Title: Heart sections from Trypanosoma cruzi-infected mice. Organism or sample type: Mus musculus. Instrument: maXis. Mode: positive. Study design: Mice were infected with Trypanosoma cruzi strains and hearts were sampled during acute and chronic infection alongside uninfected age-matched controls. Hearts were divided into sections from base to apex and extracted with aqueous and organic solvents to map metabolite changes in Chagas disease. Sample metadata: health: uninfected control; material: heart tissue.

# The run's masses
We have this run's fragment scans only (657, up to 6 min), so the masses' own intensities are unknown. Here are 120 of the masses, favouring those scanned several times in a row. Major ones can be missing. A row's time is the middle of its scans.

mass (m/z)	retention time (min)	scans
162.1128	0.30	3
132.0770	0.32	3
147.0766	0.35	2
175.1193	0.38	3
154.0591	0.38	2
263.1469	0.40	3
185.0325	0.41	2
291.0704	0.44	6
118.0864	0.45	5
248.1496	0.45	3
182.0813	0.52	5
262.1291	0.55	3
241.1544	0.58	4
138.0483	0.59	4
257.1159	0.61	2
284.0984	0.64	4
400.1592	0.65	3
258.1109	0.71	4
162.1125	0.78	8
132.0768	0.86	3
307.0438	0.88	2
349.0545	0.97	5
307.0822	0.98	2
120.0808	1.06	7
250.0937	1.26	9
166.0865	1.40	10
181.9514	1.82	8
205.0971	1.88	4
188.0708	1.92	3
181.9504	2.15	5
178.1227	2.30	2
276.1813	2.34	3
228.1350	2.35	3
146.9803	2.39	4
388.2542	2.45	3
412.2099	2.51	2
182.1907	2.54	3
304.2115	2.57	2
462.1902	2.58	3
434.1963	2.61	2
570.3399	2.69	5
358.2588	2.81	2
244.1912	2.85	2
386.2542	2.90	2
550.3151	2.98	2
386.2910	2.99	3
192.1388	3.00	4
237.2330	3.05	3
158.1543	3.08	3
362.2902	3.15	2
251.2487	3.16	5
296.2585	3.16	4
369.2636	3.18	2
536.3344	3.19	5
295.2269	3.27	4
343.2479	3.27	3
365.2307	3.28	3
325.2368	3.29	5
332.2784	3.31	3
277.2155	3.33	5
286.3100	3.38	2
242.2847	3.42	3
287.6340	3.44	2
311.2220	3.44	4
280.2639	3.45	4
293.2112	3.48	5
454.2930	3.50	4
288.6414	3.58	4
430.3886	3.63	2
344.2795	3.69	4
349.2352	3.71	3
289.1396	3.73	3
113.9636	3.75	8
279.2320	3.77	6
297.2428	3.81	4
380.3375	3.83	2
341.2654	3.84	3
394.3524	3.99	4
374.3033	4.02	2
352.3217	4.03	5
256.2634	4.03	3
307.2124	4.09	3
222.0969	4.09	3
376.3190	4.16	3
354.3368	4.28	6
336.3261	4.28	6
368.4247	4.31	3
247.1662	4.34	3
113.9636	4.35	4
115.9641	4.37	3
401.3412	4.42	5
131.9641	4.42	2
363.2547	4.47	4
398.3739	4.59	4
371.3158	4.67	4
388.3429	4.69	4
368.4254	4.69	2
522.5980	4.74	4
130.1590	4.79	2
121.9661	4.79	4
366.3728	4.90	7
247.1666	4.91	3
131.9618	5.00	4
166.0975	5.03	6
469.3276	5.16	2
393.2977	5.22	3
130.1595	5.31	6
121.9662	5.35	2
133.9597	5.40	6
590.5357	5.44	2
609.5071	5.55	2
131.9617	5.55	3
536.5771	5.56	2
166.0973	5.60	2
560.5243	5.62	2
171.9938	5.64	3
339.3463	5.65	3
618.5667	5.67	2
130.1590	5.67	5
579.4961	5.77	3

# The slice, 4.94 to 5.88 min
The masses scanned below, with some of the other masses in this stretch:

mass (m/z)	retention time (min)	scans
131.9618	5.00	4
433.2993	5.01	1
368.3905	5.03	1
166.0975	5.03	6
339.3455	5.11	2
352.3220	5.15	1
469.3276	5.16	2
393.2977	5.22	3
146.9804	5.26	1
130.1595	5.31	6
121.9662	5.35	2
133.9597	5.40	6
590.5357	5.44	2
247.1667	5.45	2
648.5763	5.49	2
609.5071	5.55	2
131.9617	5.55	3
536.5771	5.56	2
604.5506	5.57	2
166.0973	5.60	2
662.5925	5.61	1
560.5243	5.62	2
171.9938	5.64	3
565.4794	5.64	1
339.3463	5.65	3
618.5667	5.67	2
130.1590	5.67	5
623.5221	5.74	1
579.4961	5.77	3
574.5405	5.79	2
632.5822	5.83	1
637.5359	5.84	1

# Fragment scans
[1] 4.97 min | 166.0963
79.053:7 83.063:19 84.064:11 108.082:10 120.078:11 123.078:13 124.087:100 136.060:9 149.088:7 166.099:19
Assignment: Ion formula probably C8H12N3O+. This scan alone may not settle the call.
Assigned peaks: m/z 79.053 C6H7+ (C2H5N3O lost); m/z 108.082 C7H10N+ (CH2N2O lost); m/z 124.087 C6H10N3+ (C2H2O lost); m/z 166.099 precursor

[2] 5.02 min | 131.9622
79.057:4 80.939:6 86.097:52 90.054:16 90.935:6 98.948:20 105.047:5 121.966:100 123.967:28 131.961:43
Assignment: Unassigned.

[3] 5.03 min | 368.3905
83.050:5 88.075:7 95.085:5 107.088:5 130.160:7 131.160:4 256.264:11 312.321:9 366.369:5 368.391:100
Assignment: By mass alone: 130.160 C8H20N+, 88.075 C4H10NO+.

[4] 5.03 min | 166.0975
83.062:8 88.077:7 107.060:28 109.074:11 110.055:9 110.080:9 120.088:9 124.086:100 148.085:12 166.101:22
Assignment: C8H12N3O+; most likely C8H11N3O as [M+H]+. No structure assigned. This scan alone may not settle the call.
Assigned peaks: m/z 88.077 C4H10NO+ (C4H2N2 lost); m/z 107.060 C6H7N2+ (C2H5NO lost); m/z 124.086 C6H10N3+ (C2H2O lost)

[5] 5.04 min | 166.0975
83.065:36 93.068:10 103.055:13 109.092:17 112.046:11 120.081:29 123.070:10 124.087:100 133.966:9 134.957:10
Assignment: C8H12N3O+; most likely C8H11N3O as [M+H]+. No structure assigned.

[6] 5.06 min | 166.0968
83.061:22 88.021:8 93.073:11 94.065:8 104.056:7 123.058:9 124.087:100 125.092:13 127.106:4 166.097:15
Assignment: C8H12N3O+; most likely C8H11N3O as [M+H]+. No structure assigned. This scan alone may not settle the call.
Assigned peaks: m/z 83.061 C4H7N2+ (C4H5NO lost); m/z 94.065 C6H8N+ (C2H4N2O lost); m/z 124.087 C6H10N3+ (C2H2O lost); m/z 166.097 precursor

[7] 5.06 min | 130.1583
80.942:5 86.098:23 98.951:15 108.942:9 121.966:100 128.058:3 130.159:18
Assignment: The ion is C8H20N+. Some main peaks are unassigned, so the spectrum may be mixed.

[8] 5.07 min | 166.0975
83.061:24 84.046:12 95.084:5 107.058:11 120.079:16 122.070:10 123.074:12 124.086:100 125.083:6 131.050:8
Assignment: Ion formula probably C8H12N3O+.
Assigned peaks: m/z 83.061 C4H7N2+ (C4H5NO lost); m/z 84.046 C4H6NO+ (C4H6N2 lost); m/z 95.084 C7H11+ (CHN3O lost); m/z 124.086 C6H10N3+ (C2H2O lost)

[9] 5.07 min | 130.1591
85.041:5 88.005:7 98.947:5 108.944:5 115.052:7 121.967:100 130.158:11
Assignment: The ion is C8H20N+. This scan alone may not settle the call. Some main peaks are unassigned, so the spectrum may be mixed.

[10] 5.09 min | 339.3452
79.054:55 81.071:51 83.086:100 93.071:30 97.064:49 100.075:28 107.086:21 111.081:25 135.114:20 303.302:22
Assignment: Candidate ion formulas, none certain: C20H43N4+, score 0.32. By mass alone: 107.086 C8H11+, 93.071 C7H9+, 83.086 C6H11+, 81.071 C6H9+.

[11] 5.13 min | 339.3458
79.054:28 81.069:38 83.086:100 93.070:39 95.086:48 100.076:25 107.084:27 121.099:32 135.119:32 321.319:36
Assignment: Candidate ion formulas, none certain: C20H43N4+, score 0.16. By mass alone: 95.086 C7H11+, 83.086 C6H11+, 79.054 C6H7+.

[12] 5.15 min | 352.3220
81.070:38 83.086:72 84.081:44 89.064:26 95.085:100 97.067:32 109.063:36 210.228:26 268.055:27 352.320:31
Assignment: Ion formula probably C22H42NO2+. Some main peaks are unassigned, so the spectrum may be mixed.

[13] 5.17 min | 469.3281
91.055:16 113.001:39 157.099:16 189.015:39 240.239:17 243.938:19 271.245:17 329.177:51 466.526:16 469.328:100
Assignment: By mass alone: 91.055 C7H7+.

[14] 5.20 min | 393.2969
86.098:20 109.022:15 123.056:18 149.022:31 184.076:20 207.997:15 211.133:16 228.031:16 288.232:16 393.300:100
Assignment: By mass alone: 86.098 C5H12N+.

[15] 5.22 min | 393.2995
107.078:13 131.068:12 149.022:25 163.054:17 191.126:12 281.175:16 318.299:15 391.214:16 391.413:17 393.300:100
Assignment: No annotation.

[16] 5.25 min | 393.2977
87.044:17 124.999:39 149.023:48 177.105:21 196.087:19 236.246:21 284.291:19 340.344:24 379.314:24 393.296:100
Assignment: By mass alone: 87.044 C4H7O2+.

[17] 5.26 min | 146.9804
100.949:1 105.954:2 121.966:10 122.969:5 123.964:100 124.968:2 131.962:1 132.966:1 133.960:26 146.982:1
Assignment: Reads as inorganic or metal-containing ion.

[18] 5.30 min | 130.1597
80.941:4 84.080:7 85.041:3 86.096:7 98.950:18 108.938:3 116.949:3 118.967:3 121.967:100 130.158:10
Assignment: The ion is C8H20N+. Some main peaks are unassigned, so the spectrum may be mixed.

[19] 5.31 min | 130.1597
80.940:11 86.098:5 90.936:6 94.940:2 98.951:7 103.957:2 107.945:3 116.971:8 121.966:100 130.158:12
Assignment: The ion is C8H20N+. Some main peaks are unassigned, so the spectrum may be mixed.

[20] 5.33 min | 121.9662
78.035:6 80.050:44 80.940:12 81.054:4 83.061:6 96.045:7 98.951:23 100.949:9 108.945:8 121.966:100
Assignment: No confident match or formula.

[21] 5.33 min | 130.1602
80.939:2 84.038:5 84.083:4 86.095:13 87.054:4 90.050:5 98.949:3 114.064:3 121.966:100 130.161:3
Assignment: The ion is C8H20N+. Some main peaks are unassigned, so the spectrum may be mixed.

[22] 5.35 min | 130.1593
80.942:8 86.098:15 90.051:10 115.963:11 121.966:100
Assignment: The ion is C8H20N+. Some main peaks are unassigned, so the spectrum may be mixed.

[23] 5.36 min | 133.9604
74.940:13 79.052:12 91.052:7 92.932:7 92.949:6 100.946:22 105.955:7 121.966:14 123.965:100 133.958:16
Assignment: Reads as inorganic or metal-containing ion.

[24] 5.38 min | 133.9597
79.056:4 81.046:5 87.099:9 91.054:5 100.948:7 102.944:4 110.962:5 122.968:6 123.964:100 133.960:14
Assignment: Reads as inorganic or metal-containing ion.

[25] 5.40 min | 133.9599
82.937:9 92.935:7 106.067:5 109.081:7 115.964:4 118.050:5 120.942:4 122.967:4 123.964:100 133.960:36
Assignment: Reads as inorganic or metal-containing ion.

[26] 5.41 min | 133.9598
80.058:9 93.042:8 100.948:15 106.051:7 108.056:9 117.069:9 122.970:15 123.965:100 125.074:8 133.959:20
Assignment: Reads as inorganic or metal-containing ion.

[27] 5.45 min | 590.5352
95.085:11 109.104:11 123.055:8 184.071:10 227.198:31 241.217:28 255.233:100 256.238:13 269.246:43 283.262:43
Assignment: Ion formula probably C34H72NO6+.
Assigned peaks: m/z 95.085 C7H11+; m/z 227.198 C14H27O2+; m/z 241.217 C15H29O2+; m/z 255.233 C16H31O2+; m/z 269.246 C17H33O2+; m/z 283.262 C18H35O2+

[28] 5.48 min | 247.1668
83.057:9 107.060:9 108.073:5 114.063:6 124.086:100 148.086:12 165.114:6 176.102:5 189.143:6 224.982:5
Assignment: Ion formula probably C12H19N6+. This scan alone may not settle the call.
Assigned peaks: m/z 107.060 C6H7N2+ (C6H12N4 lost); m/z 124.086 C6H10N3+ (C6H9N3 lost); m/z 148.086 C8H10N3+ (C4H9N3 lost); m/z 165.114 C8H13N4+ (C4H6N2 lost)

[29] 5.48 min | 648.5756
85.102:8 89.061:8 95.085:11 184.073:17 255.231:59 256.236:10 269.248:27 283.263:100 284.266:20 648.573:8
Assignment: Candidate ion formulas, none certain: C37H78NO7+, score 0.35. By mass alone: 89.061 C4H9O2+, 85.102 C6H13+.

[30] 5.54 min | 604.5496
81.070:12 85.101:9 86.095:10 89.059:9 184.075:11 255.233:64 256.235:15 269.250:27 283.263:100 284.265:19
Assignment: Candidate ion formulas, none certain: C35H74NO6+, score 0.36. By mass alone: 89.059 C4H9O2+, 86.095 C5H12N+, 85.101 C6H13+.

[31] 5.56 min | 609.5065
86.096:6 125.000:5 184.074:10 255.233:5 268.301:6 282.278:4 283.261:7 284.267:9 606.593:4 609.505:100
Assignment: By mass alone: 86.096 C5H12N+.

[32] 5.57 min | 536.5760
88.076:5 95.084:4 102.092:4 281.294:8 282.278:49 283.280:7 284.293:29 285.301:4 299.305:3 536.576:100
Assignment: Candidate ion formulas, none certain: C36H74NO+, score 0.67. If right, neutral C36H73NO, [M+H]+. Assuming C36H74NO+: fragment formulas: 284.293 C18H38NO+, 282.278 C18H36NO+, 102.092 C5H12NO+, 95.084 C7H11+, 88.076 C4H10NO+.

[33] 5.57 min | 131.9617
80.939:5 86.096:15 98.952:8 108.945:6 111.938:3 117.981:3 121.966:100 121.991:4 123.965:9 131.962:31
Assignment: Reads as inorganic or metal-containing ion. This scan alone may not settle the call.

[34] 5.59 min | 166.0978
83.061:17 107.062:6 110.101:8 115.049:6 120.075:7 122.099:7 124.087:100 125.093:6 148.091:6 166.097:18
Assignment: Candidate ion formulas, none certain: C8H12N3O+, score 0.60. If right, neutral C8H11N3O, [M+H]+. Assuming C8H12N3O+: fragments: 124.087 C6H10N3+, 83.061 C4H7N2+. Neutral losses: C2H2O to 124.087.

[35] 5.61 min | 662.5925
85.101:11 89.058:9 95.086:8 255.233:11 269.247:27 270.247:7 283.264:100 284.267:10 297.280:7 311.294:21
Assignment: By mass alone: 95.086 C7H11+, 89.058 C4H9O2+, 85.101 C6H13+.

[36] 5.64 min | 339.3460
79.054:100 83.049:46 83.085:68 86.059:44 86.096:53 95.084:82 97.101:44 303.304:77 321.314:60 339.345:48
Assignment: By mass alone: 97.101 C7H13+, 86.096 C5H12N+, 86.059 C4H8NO+, 83.085 C6H11+, 79.054 C6H7+.

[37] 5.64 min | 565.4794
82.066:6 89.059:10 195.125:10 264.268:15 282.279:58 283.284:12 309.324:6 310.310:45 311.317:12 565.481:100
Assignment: By mass alone: 89.059 C4H9O2+, 82.066 C5H8N+.

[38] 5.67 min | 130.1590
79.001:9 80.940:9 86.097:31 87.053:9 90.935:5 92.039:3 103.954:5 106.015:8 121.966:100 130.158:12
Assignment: The ion is C8H20N+. Some main peaks are unassigned, so the spectrum may be mixed.

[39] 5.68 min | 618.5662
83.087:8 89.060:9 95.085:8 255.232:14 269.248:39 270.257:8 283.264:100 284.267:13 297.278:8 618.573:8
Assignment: C36H76NO6+; most likely C36H72O6 as [M+NH4]+. No structure assigned. Class: Fatty Acyls.
Assigned peaks: m/z 83.087 C6H11+; m/z 95.085 C7H11+; m/z 255.232 C16H31O2+; m/z 269.248 C17H33O2+; m/z 283.264 C18H35O2+; m/z 297.278 C19H37O2+; m/z 618.573 precursor
Possible structures for C36H72O6 [M+NH4]+ (probability): 2-[2-[2-(2-dodecoxyethoxy)ethoxy]ethoxy]ethyl hexadecanoate, CCCCCCCCCCCCCCCC(=O)OCCOCCOCCOCCOCCCCCCCCCCCC, p=0.26; CCCCCCCCCCCCCCCCCCCCCCCCCCCC(=O)OCCOCCOCCOCCO (in silico), p=0.09; none of these, p=0.65

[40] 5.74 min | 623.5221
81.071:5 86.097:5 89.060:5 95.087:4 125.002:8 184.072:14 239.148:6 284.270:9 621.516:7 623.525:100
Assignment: Elutes with scan 39, and together they fit one molecule, C36H72O6, as [M+NH4]+ there and [M+Na]+ here. From this scan alone: By mass alone: 95.087 C7H11+, 89.060 C4H9O2+, 86.097 C5H12N+, 81.071 C6H9+.

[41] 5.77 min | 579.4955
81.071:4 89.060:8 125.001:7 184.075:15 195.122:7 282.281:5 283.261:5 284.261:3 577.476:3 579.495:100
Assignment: By mass alone: 89.060 C4H9O2+, 81.071 C6H9+.

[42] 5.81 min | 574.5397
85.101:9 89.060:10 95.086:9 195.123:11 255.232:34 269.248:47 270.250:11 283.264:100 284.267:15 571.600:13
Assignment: C34H72NO5+; most likely C34H68O5 as [M+NH4]+. No structure assigned.
Assigned peaks: m/z 85.101 C6H13+; m/z 95.086 C7H11+; m/z 195.123 C8H19O5+; m/z 255.232 C16H31O2+; m/z 269.248 C17H33O2+; m/z 283.264 C18H35O2+
Possible structures for C34H68O5 [M+NH4]+ (probability): 2-[2-(2-tetradecoxyethoxy)ethoxy]ethyl tetradecanoate, CCCCCCCCCCCCCCOCCOCCOCCOC(=O)CCCCCCCCCCCCC, p=0.22; 2-[2-(2-dodecoxyethoxy)ethoxy]ethyl hexadecanoate, CCCCCCCCCCCCCCCC(=O)OCCOCCOCCOCCCCCCCCCCCC, p=0.13; CCCCCCCCCCCCCCCCCCCCCCCCCCCC(=O)OCCOCCOCCO (in silico), p=0.09; none of these, p=0.56

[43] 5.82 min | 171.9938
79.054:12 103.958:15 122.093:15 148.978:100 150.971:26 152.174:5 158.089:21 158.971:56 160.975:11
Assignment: Reads as inorganic or metal-containing ion.

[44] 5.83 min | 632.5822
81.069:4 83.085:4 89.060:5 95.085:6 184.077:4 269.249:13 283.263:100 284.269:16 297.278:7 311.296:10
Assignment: Candidate ion formulas, none certain: C37H78NO6+, score 0.47.

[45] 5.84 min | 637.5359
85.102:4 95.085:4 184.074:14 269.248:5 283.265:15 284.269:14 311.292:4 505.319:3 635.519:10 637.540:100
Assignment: By mass alone: 85.102 C6H13+.

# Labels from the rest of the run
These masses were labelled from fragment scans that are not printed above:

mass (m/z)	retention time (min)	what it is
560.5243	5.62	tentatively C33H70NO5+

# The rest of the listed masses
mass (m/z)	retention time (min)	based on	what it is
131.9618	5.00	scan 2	unlabelled
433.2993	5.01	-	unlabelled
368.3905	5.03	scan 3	unlabelled
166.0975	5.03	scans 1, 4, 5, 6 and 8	probably C8H11N3O [M+H]+
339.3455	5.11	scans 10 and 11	unlabelled
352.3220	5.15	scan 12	tentatively C22H42NO2+ (the spectrum may be mixed)
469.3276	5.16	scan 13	unlabelled
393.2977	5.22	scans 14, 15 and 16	unlabelled
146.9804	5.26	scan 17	probably an inorganic or metal-containing ion
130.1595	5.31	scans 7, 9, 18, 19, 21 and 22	probably C8H20N+ (the spectrum may be mixed)
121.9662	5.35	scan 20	unlabelled
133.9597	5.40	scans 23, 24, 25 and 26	probably an inorganic or metal-containing ion
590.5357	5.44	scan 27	tentatively C34H72NO6+
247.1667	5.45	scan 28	tentatively C12H19N6+
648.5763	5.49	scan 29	unlabelled
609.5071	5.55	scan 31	unlabelled
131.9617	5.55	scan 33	probably an inorganic or metal-containing ion
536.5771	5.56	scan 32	unlabelled
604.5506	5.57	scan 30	unlabelled
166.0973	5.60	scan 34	unlabelled
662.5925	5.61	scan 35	unlabelled
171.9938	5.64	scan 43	probably an inorganic or metal-containing ion
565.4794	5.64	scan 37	unlabelled
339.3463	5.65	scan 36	unlabelled
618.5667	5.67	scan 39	probably C36H72O6 [M+NH4]+
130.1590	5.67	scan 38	probably C8H20N+ (the spectrum may be mixed)
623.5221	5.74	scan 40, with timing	probably [M+Na]+ of the molecule that gives 618.5667 (C36H72O6)
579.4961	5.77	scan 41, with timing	probably [M+Na]+ of the molecule that gives 574.5405 (C34H68O5)
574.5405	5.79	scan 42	probably C34H68O5 [M+NH4]+
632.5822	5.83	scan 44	unlabelled
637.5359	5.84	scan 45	unlabelled

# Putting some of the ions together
- At 5.67 min, 2 masses probably come from one molecule, C36H72O6: 618.5667 [M+NH4]+ and 623.5221 [M+Na]+.
- At 5.79 min, 2 masses probably come from one molecule, C34H68O5: 574.5405 [M+NH4]+ and 579.4961 [M+Na]+.